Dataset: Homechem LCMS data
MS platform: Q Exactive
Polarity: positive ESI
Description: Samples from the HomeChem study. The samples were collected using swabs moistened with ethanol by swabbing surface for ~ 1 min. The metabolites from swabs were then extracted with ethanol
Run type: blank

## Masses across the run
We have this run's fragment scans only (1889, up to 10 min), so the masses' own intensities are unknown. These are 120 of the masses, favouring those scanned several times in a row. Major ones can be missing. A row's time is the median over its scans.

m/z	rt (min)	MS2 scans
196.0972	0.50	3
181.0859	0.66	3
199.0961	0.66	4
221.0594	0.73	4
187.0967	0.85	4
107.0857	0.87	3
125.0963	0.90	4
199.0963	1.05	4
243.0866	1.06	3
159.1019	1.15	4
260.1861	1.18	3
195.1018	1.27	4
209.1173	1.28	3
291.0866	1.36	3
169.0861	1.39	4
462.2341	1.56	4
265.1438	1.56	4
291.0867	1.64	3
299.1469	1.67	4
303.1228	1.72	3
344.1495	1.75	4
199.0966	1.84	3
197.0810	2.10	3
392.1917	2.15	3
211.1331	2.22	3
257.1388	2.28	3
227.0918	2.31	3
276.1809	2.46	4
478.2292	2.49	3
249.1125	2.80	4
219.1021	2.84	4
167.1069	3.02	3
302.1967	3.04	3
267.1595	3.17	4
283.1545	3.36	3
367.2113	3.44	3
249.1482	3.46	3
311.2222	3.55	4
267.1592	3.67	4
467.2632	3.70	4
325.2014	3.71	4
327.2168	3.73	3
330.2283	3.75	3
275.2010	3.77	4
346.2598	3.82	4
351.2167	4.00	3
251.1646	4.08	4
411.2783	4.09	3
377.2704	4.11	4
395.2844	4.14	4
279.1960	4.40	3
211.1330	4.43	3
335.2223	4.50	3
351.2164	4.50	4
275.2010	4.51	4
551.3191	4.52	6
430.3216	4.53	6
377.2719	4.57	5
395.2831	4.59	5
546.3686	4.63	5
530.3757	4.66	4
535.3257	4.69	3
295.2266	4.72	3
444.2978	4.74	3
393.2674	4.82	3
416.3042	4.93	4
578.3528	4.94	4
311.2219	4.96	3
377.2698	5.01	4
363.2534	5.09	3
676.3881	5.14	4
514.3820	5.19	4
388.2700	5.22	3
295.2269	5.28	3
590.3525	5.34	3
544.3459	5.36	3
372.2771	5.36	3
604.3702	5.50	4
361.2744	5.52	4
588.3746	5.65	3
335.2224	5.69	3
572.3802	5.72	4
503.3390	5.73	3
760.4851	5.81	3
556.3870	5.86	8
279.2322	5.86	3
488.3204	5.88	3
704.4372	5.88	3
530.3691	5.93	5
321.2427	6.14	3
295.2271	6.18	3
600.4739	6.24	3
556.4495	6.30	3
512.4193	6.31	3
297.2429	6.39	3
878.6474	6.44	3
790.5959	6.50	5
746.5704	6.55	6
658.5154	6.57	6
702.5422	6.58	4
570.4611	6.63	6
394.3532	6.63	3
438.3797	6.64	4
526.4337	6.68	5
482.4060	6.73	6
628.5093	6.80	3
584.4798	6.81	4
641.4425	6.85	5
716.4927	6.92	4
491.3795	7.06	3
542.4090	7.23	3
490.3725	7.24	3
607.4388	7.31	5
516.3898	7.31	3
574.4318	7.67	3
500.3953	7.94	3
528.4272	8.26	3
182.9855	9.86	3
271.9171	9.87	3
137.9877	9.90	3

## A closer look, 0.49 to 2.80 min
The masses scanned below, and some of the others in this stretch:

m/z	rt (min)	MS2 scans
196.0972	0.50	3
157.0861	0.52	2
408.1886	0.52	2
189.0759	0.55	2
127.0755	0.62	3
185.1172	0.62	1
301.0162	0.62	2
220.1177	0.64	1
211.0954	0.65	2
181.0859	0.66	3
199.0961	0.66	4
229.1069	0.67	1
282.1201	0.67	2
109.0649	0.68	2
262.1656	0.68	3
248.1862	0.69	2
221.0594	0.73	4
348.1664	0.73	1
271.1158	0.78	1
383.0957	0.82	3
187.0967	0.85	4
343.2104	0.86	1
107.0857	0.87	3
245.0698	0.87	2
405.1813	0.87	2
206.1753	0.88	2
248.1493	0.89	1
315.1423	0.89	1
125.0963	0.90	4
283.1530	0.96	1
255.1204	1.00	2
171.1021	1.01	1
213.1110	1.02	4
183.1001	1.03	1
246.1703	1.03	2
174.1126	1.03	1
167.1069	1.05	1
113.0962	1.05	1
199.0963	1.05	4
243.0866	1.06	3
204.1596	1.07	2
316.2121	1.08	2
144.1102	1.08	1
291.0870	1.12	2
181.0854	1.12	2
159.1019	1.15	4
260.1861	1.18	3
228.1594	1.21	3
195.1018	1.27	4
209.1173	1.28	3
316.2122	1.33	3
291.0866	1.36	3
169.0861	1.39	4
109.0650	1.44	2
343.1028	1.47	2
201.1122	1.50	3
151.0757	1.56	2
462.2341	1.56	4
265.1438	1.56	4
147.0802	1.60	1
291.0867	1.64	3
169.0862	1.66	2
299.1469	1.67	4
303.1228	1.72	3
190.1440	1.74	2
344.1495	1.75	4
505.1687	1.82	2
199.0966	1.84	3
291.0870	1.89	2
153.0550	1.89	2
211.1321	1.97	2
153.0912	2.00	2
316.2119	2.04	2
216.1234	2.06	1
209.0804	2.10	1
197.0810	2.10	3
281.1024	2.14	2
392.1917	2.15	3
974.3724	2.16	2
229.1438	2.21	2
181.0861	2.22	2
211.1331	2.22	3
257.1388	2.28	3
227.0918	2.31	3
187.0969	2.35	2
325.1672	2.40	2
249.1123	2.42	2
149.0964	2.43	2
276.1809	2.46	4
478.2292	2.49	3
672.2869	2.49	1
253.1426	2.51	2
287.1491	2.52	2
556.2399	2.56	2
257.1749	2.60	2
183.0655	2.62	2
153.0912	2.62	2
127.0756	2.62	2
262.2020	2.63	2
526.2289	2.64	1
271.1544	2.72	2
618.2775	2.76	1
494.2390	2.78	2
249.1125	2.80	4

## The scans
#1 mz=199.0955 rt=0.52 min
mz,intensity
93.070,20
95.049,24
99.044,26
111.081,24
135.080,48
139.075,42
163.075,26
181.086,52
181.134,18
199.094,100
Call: Neutral losses: H2O to 181.086, 2 H2O to 163.075. Fragments with one fitting formula: 111.081 C7H11O+, 99.044 C5H7O2+, 95.049 C6H7O+, 93.070 C7H9+. No formula scored well. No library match.

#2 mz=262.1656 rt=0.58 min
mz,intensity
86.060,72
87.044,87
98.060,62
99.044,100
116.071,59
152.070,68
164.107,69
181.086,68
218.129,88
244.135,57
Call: C12H24NO5+; most likely C12H23NO5 as [M+H]+. No structure assigned. This scan alone may not settle the call. (p = 0.74).
Peak assignments:
- 181.086 = C10H13O3+
- 164.107 = C10H14NO+
- 116.071 = C5H10NO2+
- 99.044 = C5H7O2+
- 98.060 = C5H8NO+
- 87.044 = C4H7O2+
- 86.060 = C4H8NO+

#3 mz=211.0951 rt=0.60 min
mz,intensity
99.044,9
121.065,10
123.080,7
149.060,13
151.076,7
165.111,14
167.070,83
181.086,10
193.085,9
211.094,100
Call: Ion formula probably C9H16NaO4+. This scan alone may not settle the call.

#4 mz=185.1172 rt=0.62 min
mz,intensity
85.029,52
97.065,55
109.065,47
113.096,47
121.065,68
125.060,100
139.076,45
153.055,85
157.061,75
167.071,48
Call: C10H17O3+; most likely C10H16O3 as [M+H]+. No structure assigned. (p = 0.90).
Peak assignments:
- 139.076 = C8H11O2+ (C2H6O lost)
- 125.060 = C7H9O2+ (C3H8O lost)
- 121.065 = C8H9O+
- 113.096 = C7H13O+ (C3H4O2 lost)
- 109.065 = C7H9O+ (C3H8O2 lost)
- 97.065 = C6H9O+ (C4H8O2 lost)
- 85.029 = C4H5O2+

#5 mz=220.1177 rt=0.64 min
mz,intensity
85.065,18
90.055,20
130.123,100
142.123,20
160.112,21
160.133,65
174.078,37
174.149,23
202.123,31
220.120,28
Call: [M+H]+ of C9H17NO5; probably pantothenic acid, CC(C)(CO)C(O)C(=O)NCCC(=O)O or a near isomer. (p = 0.70).
Possible structures for C9H17NO5 [M+H]+ (probability):
- pantothenic acid, CC(C)(CO)C(O)C(=O)NCCC(=O)O 0.48
- not listed 0.52
Peak assignments:
- 220.120 = C9H18NO5+ precursor
- 142.123 = C8H16NO+ (CH2O4 lost)
- 130.123 = C7H16NO+ (C2H2O4 lost)
- 90.055 = C3H8NO2+
- 85.065 = C5H9O+

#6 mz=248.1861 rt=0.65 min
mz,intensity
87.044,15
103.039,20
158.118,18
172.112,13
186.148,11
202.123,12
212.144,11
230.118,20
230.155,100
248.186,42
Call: Ion formula probably C12H26NO4+. This scan alone may not settle the call.

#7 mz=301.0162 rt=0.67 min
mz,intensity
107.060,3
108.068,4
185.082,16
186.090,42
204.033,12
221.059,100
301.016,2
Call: Neutral losses: SO3 to 221.059. Tentative formulas, best first: C10H10ClN4O3S+, score 0.32. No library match.

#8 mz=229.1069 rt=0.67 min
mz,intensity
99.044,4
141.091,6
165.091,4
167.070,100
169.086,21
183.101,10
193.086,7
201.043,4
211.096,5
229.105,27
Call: C11H17O5+; most likely C11H16O5 as [M+H]+. No structure assigned. This scan alone may not settle the call. (p = 0.89).
Possible structures for C11H16O5 [M+H]+ (probability):
- 3-(4-hydroxy-3,5-dimethoxyphenyl)propane-1,2-diol, COc1cc(CC(O)CO)cc(OC)c1O 0.36
- chlamydospordiol, COc1cc(=O)oc(C(C)C(C)O)c1CO 0.03
- not listed 0.61
Peak assignments:
- 229.105 = C11H17O5+ precursor
- 211.096 = C11H15O4+ (H2O lost)
- 193.086 = C11H13O3+ (2 H2O lost)
- 183.101 = C10H15O3+ (CH2O2 lost)
- 169.086 = C9H13O3+ (C2H4O2 lost)
- 167.070 = C9H11O3+ (C2H6O2 lost)
- 141.091 = C8H13O2+ (C3H4O3 lost)
- 99.044 = C5H7O2+

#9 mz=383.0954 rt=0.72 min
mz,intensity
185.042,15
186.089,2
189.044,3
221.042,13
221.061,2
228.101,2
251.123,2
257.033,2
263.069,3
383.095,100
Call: C15H20NaO10+; most likely C15H20O10 as [M+Na]+. No structure assigned. This scan alone may not settle the call. (p = 0.92).
Possible structures for C15H20O10 [M+Na]+ (probability):
- Benzoic acid + 1O, 2MeO, O-Hex, COc1cc(C(=O)OC2OC(CO)C(O)C(O)C2O)cc(OC)c1O 0.08
- COc1cc(C(=O)OC2OC(CO)C(O)C(O)C2O)cc(O)c1OC 0.05
- Glucosyringic acid, COc1cc(C(=O)O)cc(OC)c1OC1OC(CO)C(O)C(O)C1O 0.04
- not listed 0.83
Peak assignments:
- 383.095 = C15H20NaO10+ precursor
- 221.042 = C9H10NaO5+
- 185.042 = C6H10NaO5+

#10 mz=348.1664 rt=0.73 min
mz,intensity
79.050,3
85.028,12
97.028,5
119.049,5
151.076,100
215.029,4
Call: [M+NH4]+ of C15H22O8; a weak lead is COc1cc(CCO)ccc1OC1OC(CO)C(O)C(O)C1O or something close to it. (p = 0.61). Likely class: Organooxygen compounds. This scan alone may not settle the call.
Peak assignments:
- 151.076 = C9H11O2+
- 119.049 = C8H7O+
- 97.028 = C5H5O2+
- 85.028 = C4H5O2+

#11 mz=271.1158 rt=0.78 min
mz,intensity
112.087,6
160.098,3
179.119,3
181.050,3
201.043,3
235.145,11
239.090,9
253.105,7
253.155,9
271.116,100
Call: Ion formula probably C11H20NaO6+. This scan alone may not settle the call.

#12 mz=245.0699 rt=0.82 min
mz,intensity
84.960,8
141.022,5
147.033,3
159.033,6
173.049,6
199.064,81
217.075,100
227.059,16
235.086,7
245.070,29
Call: Likely metal adduct ion. (p = 0.85)

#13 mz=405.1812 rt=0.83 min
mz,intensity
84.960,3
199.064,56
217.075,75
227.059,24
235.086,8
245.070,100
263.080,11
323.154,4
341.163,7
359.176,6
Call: Tentative formulas, best first: C16H29N4O6S+, score 0.29. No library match.

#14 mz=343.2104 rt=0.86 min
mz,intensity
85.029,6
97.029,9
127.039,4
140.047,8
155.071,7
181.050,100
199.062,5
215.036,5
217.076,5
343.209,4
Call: Ion formula probably C16H32NaO6+. This scan alone may not settle the call.

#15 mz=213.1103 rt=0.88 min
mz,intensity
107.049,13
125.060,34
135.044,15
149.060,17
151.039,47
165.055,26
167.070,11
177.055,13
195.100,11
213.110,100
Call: Ion formula probably C9H18NaO4+. This scan alone may not settle the call.

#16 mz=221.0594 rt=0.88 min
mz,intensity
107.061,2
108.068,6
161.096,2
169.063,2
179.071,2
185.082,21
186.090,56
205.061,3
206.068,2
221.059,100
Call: C10H10ClN4+; most likely C10H9ClN4 as [M+H]+. No structure assigned. This scan alone may not settle the call. (p = 0.90).
Possible structures for C10H9ClN4 [M+H]+ (probability):
- 4-N-(6-chloropyridazin-3-yl)benzene-1,4-diamine, Nc1ccc(Nc2ccc(Cl)nn2)cc1 0.26
- 4-N-(5-chloropyrimidin-2-yl)benzene-1,4-diamine, Nc1ccc(Nc2ncc(Cl)cn2)cc1 0.04
- Nc1ccc(Nc2nccc(Cl)n2)cc1 (in silico) 0.03
- not listed 0.67
Peak assignments:
- 221.059 = C10H10ClN4+ precursor
- 186.090 = C10H10N4+•
- 185.082 = C10H9N4+ (HCl lost)
- 108.068 = C6H8N2+•

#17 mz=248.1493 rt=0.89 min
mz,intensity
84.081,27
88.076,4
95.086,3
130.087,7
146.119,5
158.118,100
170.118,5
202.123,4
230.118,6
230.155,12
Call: Ion formula probably C11H22NO5+. This scan alone may not settle the call. (p = 0.80).
Peak assignments:
- 170.118 = C9H16NO2+ (C2H6O3 lost)
- 158.118 = C8H16NO2+ (C3H6O3 lost)
- 130.087 = C6H12NO2+
- 84.081 = C5H10N+

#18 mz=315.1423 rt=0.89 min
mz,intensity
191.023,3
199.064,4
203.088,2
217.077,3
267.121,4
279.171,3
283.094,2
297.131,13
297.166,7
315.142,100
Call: Neutral losses: H2O to 297.131. No formula scored well. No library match.

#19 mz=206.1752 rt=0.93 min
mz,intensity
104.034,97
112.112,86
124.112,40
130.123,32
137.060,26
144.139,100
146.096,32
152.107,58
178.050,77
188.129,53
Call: Ion formula probably C10H24NO3+.

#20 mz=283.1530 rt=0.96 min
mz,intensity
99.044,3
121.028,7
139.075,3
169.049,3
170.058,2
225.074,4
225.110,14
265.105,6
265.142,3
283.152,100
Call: Ion formula probably C13H24NaO5+. (p = 0.51).
Peak assignments:
- 283.152 = C13H24NaO5+ precursor
- 265.142 = C13H22NaO4+ (H2O lost)
- 225.110 = C10H18NaO4+ (C3H6O lost)
- 225.074 = C9H14NaO5+ (C4H10 lost)
- 139.075 = C8H11O2+
- 121.028 = C7H5O2+
- 99.044 = C5H7O2+

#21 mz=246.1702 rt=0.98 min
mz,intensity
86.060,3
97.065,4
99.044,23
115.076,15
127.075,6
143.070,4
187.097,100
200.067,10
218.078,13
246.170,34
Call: C12H24NO4+; most likely C12H24NO4 as [M]+. No structure assigned. (p = 0.89). Likely class: Organonitrogen compounds.
Peak assignments:
- 246.170 = C12H24NO4+ precursor
- 187.097 = C9H15O4+ (C3H9N lost)
- 127.075 = C7H11O2+
- 115.076 = C6H11O2+
- 99.044 = C5H7O2+

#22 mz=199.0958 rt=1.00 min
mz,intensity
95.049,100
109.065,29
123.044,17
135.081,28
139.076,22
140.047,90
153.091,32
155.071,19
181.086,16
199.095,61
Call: Neutral losses: H2O to 181.086, CH2O2 to 153.091, C2H4O2 to 139.076. Tentative formulas, best first: C10H15O4+, score 0.88. The first would be C10H14O4 as [M+H]+. If C10H15O4+: peaks explained: 181.086 C10H13O3+, 155.071 C8H11O3+, 153.091 C9H13O2+, 139.076 C8H11O2+, 123.044 C7H7O2+, 109.065 C7H9O+, 95.049 C6H7O+. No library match. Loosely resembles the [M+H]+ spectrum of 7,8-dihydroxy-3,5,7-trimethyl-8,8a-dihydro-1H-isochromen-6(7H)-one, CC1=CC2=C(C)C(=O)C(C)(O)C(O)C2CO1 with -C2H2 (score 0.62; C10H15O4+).

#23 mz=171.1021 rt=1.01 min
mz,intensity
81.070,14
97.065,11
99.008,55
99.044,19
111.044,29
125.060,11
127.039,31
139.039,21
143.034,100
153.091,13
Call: C9H15O3+; most likely C9H14O3 as [M+H]+. No structure assigned. (p = 0.82).
Possible structures for C9H14O3 [M+H]+ (probability):
- 4-hydroxybut-2-enyl 2-methylbut-2-enoate, CC=C(C)C(=O)OCC=CCO 0.16
- 4-hydroxybut-2-enyl 3-methylbut-2-enoate, CC(C)=CC(=O)OCC=CCO 0.07
- 2-(Diethoxymethyl)furan, CCOC(OCC)c1ccco1 0.04
- not listed 0.73
Peak assignments:
- 153.091 = C9H13O2+ (H2O lost)
- 127.039 = C6H7O3+ (C3H8 lost)
- 125.060 = C7H9O2+ (C2H6O lost)
- 111.044 = C6H7O2+ (C3H8O lost)
- 99.044 = C5H7O2+ (C4H8O lost)
- 99.008 = C4H3O3+ (C5H12 lost)
- 97.065 = C6H9O+ (C3H6O2 lost)
- 81.070 = C6H9+ (C3H6O3 lost)

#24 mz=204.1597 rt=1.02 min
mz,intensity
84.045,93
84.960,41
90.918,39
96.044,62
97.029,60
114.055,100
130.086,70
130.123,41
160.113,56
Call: C10H22NO3+; most likely C10H21NO3 as [M+H]+. No structure assigned. (p = 0.71).
Possible structures for C10H21NO3 [M+H]+ (probability):
- CCC(C)C(C)NC(C(=O)O)C(C)O 0.12
- CCCCCCNC(C(=O)O)C(C)O 0.07
- not listed 0.81
Peak assignments:
- 130.123 = C7H16NO+ (C3H6O2 lost)
- 130.086 = C6H12NO2+ (C4H10O lost)
- 97.029 = C5H5O2+
- 96.044 = C5H6NO+
- 84.045 = C4H6NO+

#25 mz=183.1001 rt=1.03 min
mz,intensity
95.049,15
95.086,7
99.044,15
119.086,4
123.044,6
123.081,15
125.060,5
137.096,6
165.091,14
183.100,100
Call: Fragments with one fitting formula: 137.096 C9H13O+, 125.060 C7H9O2+, 123.044 C7H7O2+, 119.086 C9H11+, 99.044 C5H7O2+, 95.086 C7H11+, 95.049 C6H7O+. No formula scored well. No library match.

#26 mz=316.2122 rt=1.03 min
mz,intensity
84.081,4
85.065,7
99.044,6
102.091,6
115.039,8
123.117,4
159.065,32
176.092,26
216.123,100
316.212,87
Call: [M+H]+ of C16H29NO5; best candidate, uncertain: COC(=O)CCC(=O)OCCN1C(C)(C)CC(O)CC1(C)C. (p = 0.66).
Possible structures for C16H29NO5 [M+H]+ (probability):
- COC(=O)CCC(=O)OCCN1C(C)(C)CC(O)CC1(C)C 0.66
- C=C(CC(=O)OC)OOCCN1C(C)(C)CC(O)CC1(C)C 0.06
- COC(=O)CCC(=O)OCCN1C(C)(C)CCC(O)C1(C)C 0.03
- not listed 0.25
Peak assignments:
- 316.212 = C16H30NO5+ precursor
- 216.123 = C10H18NO4+
- 176.092 = C7H14NO4+
- 159.065 = C7H11O4+
- 123.117 = C9H15+
- 115.039 = C5H7O3+
- 102.091 = C5H12NO+
- 99.044 = C5H7O2+
- 85.065 = C5H9O+
- 84.081 = C5H10N+

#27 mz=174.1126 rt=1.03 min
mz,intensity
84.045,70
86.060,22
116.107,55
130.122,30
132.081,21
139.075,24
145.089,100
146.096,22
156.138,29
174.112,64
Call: Ion formula probably C8H16NO3+.

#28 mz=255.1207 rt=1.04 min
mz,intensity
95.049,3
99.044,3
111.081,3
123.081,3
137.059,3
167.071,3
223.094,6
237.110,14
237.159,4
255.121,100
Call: Ion formula probably C11H20NaO5+. (p = 0.60).
Peak assignments:
- 255.121 = C11H20NaO5+ precursor
- 237.110 = C11H18NaO4+ (H2O lost)
- 223.094 = C10H16NaO4+ (CH4O lost)
- 167.071 = C9H11O3+
- 137.059 = C8H9O2+
- 111.081 = C7H11O+
- 99.044 = C5H7O2+
- 95.049 = C6H7O+

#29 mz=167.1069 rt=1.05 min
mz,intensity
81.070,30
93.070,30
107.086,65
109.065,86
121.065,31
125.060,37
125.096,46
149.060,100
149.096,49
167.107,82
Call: Ion formula C10H15O2+; adduct and structure open. (p = 1.00).
Peak assignments:
- 167.107 = C10H15O2+ precursor
- 125.060 = C7H9O2+ (C3H6 lost)
- 121.065 = C8H9O+ (C2H6O lost)
- 109.065 = C7H9O+ (C3H6O lost)
- 107.086 = C8H11+ (C2H4O2 lost)
- 93.070 = C7H9+ (C3H6O2 lost)
- 81.070 = C6H9+ (C4H6O2 lost)

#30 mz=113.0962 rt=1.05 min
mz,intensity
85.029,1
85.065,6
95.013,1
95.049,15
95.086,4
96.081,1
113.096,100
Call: C7H13O+; most likely C7H12O as [M+H]+. No structure assigned.

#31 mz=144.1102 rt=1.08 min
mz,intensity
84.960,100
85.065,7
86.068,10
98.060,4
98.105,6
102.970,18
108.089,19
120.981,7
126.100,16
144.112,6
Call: Ion formula C8H15O2+; adduct and structure open. What was isolated is the M+1 isotope of that ion.

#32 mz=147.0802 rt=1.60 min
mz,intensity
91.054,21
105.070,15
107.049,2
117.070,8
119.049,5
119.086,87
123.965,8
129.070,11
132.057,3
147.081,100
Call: Ion formula C10H11O+; adduct and structure open. (p = 1.00).
Peak assignments:
- 147.081 = C10H11O+ precursor
- 129.070 = C10H9+ (H2O lost)
- 119.086 = C9H11+ (CO lost)
- 119.049 = C8H7O+ (C2H4 lost)
- 117.070 = C9H9+ (CH2O lost)
- 105.070 = C8H9+ (C2H2O lost)
- 91.054 = C7H7+ (C3H4O lost)

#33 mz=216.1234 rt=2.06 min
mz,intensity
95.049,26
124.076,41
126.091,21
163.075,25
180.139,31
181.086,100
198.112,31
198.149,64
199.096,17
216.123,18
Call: Ion formula C10H18NO4+; adduct and structure open. (p = 0.99).
Peak assignments:
- 216.123 = C10H18NO4+ precursor
- 199.096 = C10H15O4+ (NH3 lost)
- 198.112 = C10H16NO3+ (H2O lost)
- 181.086 = C10H13O3+ (H2O + NH3 lost)
- 163.075 = C10H11O2+ (2 H2O + NH3 lost)
- 126.091 = C7H12NO+ (C3H6O3 lost)
- 124.076 = C7H10NO+ (C3H8O3 lost)
- 95.049 = C6H7O+

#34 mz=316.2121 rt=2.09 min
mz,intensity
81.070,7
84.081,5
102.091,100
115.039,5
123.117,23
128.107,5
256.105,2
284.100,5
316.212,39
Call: C16H30NO5+; most likely C16H29NO5 as [M+H]+. No structure assigned. (p = 0.91). Likely class: Fatty Acyls.
Possible structures for C16H29NO5 [M+H]+ (probability):
- COC(=O)CCC(=O)OCCN1C(C)(C)CC(O)CC1(C)C 0.11
- CC1(C)CC(OC(=O)CCCC(=O)O)CC(C)(C)N1CCO (in silico) 0.03
- COC(=O)CCC(=O)OC1CC(C)(C)N(CCO)C(C)(C)C1 (in silico) 0.03
- not listed 0.83
Peak assignments:
- 316.212 = C16H30NO5+ precursor
- 128.107 = C7H14NO+
- 123.117 = C9H15+
- 115.039 = C5H7O3+
- 102.091 = C5H12NO+
- 84.081 = C5H10N+
- 81.070 = C6H9+

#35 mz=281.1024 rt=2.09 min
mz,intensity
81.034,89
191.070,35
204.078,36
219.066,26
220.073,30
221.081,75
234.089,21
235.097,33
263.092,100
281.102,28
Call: Ion formula C14H17O6+; adduct and structure open. (p = 0.99).
Peak assignments:
- 281.102 = C14H17O6+ precursor
- 263.092 = C14H15O5+ (H2O lost)
- 235.097 = C13H15O4+ (CH2O2 lost)
- 234.089 = C13H14O4+•
- 221.081 = C12H13O4+ (C2H4O2 lost)
- 220.073 = C12H12O4+•
- 219.066 = C12H11O4+ (C2H6O2 lost)
- 204.078 = C12H12O3+•
- 191.070 = C11H11O3+ (C3H6O3 lost)
- 81.034 = C5H5O+

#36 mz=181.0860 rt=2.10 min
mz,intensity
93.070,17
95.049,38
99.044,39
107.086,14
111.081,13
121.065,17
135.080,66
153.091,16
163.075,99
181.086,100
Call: Ion formula C10H13O3+; adduct and structure open. (p = 1.00).
Peak assignments:
- 181.086 = C10H13O3+ precursor
- 163.075 = C10H11O2+ (H2O lost)
- 153.091 = C9H13O2+ (CO lost)
- 121.065 = C8H9O+ (C2H4O2 lost)
- 111.081 = C7H11O+ (C3H2O2 lost)
- 107.086 = C8H11+ (C2H2O3 lost)
- 99.044 = C5H7O2+ (C5H6O lost)
- 95.049 = C6H7O+ (C4H6O2 lost)
- 93.070 = C7H9+ (C3H4O3 lost)

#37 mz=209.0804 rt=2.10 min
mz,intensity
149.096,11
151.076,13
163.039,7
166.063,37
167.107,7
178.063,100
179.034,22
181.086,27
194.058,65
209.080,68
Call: Ion formula C11H13O4+; adduct and structure open. (p = 0.99).
Peak assignments:
- 209.080 = C11H13O4+ precursor
- 194.058 = C10H10O4+•
- 181.086 = C10H13O3+ (CO lost)
- 179.034 = C9H7O4+ (C2H6 lost)
- 178.063 = C10H10O3+•
- 166.063 = C9H10O3+•
- 163.039 = C9H7O3+ (C2H6O lost)
- 151.076 = C9H11O2+ (C2H2O2 lost)

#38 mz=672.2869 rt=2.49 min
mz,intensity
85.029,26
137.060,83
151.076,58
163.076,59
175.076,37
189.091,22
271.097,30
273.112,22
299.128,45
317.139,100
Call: C31H46NO15+; most likely C31H42O15 as [M+NH4]+. No structure assigned. (p = 0.92). Likely class: 2-arylbenzofuran flavonoids.
Peak assignments:
- 317.139 = C18H21O5+
- 299.128 = C18H19O4+
- 273.112 = C16H17O4+
- 271.097 = C16H15O4+
- 189.091 = C12H13O2+
- 175.076 = C11H11O2+
- 163.076 = C10H11O2+
- 151.076 = C9H11O2+
- 137.060 = C8H9O2+
- 85.029 = C4H5O2+

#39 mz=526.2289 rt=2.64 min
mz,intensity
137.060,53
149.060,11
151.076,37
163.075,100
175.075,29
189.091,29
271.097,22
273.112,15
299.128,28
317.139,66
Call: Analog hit: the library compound | COc1ccc(C2Oc3c(OC)cc(CCCO)cc3C2COC2OC(CO)C(O)C(O)C2O)cc1OC | [M+NH4]+ | delta -28.0313 | -C2H4. Formula C25H32O11, [M+NH4]+. The formula is firmer than the structure.
Peak assignments:
- 317.139 = C18H21O5+
- 299.128 = C18H19O4+
- 273.112 = C16H17O4+
- 271.097 = C16H15O4+
- 189.091 = C12H13O2+
- 175.075 = C11H11O2+
- 163.075 = C10H11O2+
- 151.076 = C9H11O2+
- 149.060 = C9H9O2+
- 137.060 = C8H9O2+

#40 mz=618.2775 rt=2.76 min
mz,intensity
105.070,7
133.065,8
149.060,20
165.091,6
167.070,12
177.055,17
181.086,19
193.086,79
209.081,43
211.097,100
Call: C28H44NO14+; most likely C28H40O14 as [M+NH4]+. No structure assigned. (p = 0.99).
Peak assignments:
- 211.097 = C11H15O4+
- 209.081 = C11H13O4+
- 193.086 = C11H13O3+
- 181.086 = C10H13O3+
- 177.055 = C10H9O3+
- 167.070 = C9H11O3+
- 165.091 = C10H13O2+
- 149.060 = C9H9O2+
- 133.065 = C9H9O+
- 105.070 = C8H9+

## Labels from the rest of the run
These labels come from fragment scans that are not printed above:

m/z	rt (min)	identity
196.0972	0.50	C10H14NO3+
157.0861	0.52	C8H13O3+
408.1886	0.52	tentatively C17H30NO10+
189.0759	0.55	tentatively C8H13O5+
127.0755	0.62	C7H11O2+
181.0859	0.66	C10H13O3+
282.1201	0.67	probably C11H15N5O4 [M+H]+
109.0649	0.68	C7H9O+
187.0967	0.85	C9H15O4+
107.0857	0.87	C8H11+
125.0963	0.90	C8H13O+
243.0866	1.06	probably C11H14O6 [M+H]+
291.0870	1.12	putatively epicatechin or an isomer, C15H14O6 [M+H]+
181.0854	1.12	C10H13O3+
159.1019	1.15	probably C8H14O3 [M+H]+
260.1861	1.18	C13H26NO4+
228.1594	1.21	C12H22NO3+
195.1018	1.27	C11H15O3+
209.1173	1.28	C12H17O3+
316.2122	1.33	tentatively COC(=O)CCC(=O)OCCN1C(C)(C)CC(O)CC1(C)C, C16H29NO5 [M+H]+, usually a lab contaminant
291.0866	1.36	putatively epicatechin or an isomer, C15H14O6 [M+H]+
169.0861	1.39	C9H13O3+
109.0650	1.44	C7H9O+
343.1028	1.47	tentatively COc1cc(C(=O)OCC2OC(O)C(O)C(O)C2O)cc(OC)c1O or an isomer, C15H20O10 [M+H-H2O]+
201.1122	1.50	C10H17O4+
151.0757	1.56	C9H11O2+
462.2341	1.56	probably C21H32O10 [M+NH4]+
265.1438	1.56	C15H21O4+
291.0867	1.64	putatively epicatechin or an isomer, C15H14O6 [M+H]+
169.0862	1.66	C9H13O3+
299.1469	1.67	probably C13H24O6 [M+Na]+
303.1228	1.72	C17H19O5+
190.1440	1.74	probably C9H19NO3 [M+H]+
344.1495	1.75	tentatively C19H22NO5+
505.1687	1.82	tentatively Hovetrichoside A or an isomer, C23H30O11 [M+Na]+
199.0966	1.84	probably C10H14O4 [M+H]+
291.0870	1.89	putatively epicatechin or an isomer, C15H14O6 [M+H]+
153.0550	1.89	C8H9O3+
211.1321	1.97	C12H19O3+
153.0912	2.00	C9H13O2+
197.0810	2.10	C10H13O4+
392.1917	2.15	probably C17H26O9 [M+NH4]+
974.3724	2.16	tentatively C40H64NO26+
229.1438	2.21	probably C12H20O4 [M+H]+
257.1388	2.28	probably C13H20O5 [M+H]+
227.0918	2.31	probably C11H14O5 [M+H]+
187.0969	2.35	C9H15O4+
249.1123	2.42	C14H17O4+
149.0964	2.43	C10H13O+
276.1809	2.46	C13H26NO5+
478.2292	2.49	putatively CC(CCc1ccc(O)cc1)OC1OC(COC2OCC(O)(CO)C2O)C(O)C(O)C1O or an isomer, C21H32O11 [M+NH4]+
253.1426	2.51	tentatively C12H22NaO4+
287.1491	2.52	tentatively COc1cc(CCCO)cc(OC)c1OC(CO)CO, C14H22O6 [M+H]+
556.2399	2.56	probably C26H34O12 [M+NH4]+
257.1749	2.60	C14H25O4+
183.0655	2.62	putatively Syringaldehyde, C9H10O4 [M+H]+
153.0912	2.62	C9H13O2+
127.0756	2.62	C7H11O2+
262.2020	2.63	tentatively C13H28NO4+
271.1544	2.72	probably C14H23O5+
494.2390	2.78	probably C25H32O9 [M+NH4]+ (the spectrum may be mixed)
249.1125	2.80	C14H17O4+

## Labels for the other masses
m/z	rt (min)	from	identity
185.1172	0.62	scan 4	probably C10H16O3 [M+H]+
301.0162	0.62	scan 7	no label
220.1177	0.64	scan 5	likely pantothenic acid or an isomer, C9H17NO5 [M+H]+
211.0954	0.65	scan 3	tentatively C9H16NaO4+
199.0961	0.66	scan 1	no label
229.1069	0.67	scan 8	probably C11H16O5 [M+H]+
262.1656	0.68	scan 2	probably C12H23NO5 [M+H]+
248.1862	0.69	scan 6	tentatively C12H26NO4+
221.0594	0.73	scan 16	probably C10H9ClN4 [M+H]+
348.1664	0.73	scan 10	tentatively COc1cc(CCO)ccc1OC1OC(CO)C(O)C(O)C1O or an isomer, C15H22O8 [M+NH4]+
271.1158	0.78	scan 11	tentatively C11H20NaO6+
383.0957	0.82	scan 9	probably C15H20O10 [M+Na]+
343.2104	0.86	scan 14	tentatively C16H32NaO6+
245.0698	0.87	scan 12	probably a metal adduct ion
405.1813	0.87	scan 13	no label
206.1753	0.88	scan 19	tentatively C10H24NO3+
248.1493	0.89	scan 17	tentatively C11H22NO5+
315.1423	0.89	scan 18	no label
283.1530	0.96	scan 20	tentatively C13H24NaO5+
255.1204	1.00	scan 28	tentatively C11H20NaO5+
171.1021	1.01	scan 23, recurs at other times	probably C9H14O3 [M+H]+ (perhaps background, or a peak's tail)
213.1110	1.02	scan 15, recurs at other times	tentatively C9H18NaO4+ (perhaps background, or a peak's tail)
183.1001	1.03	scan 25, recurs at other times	no label (perhaps background, or a peak's tail)
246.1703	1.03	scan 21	probably C12H24NO4 [M]+
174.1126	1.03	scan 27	tentatively C8H16NO3+
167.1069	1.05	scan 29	C10H15O2+
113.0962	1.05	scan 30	probably C7H12O [M+H]+
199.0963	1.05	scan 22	no label
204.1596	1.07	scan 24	probably C10H21NO3 [M+H]+
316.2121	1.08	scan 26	tentatively COC(=O)CCC(=O)OCCN1C(C)(C)CC(O)CC1(C)C, C16H29NO5 [M+H]+, usually a lab contaminant
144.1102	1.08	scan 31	perhaps an isotope peak of C8H15O2+
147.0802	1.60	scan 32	C10H11O+
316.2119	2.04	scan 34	probably C16H29NO5 [M+H]+
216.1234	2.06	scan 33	C10H18NO4+
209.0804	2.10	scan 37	C11H13O4+
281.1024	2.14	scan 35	C14H17O6+
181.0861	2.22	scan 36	C10H13O3+
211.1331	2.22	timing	probably [M+H-H2O]+ of the molecule that gives 229.1438 (C12H20O4)
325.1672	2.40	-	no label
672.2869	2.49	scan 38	probably C31H42O15 [M+NH4]+
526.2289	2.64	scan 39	probably C25H32O11 [M+NH4]+
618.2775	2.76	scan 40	probably C28H40O14 [M+NH4]+

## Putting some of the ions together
- At 2.21 min, 2 masses probably come from one molecule, C12H20O4: 229.1438 [M+H]+ and 211.1331 [M+H-H2O]+.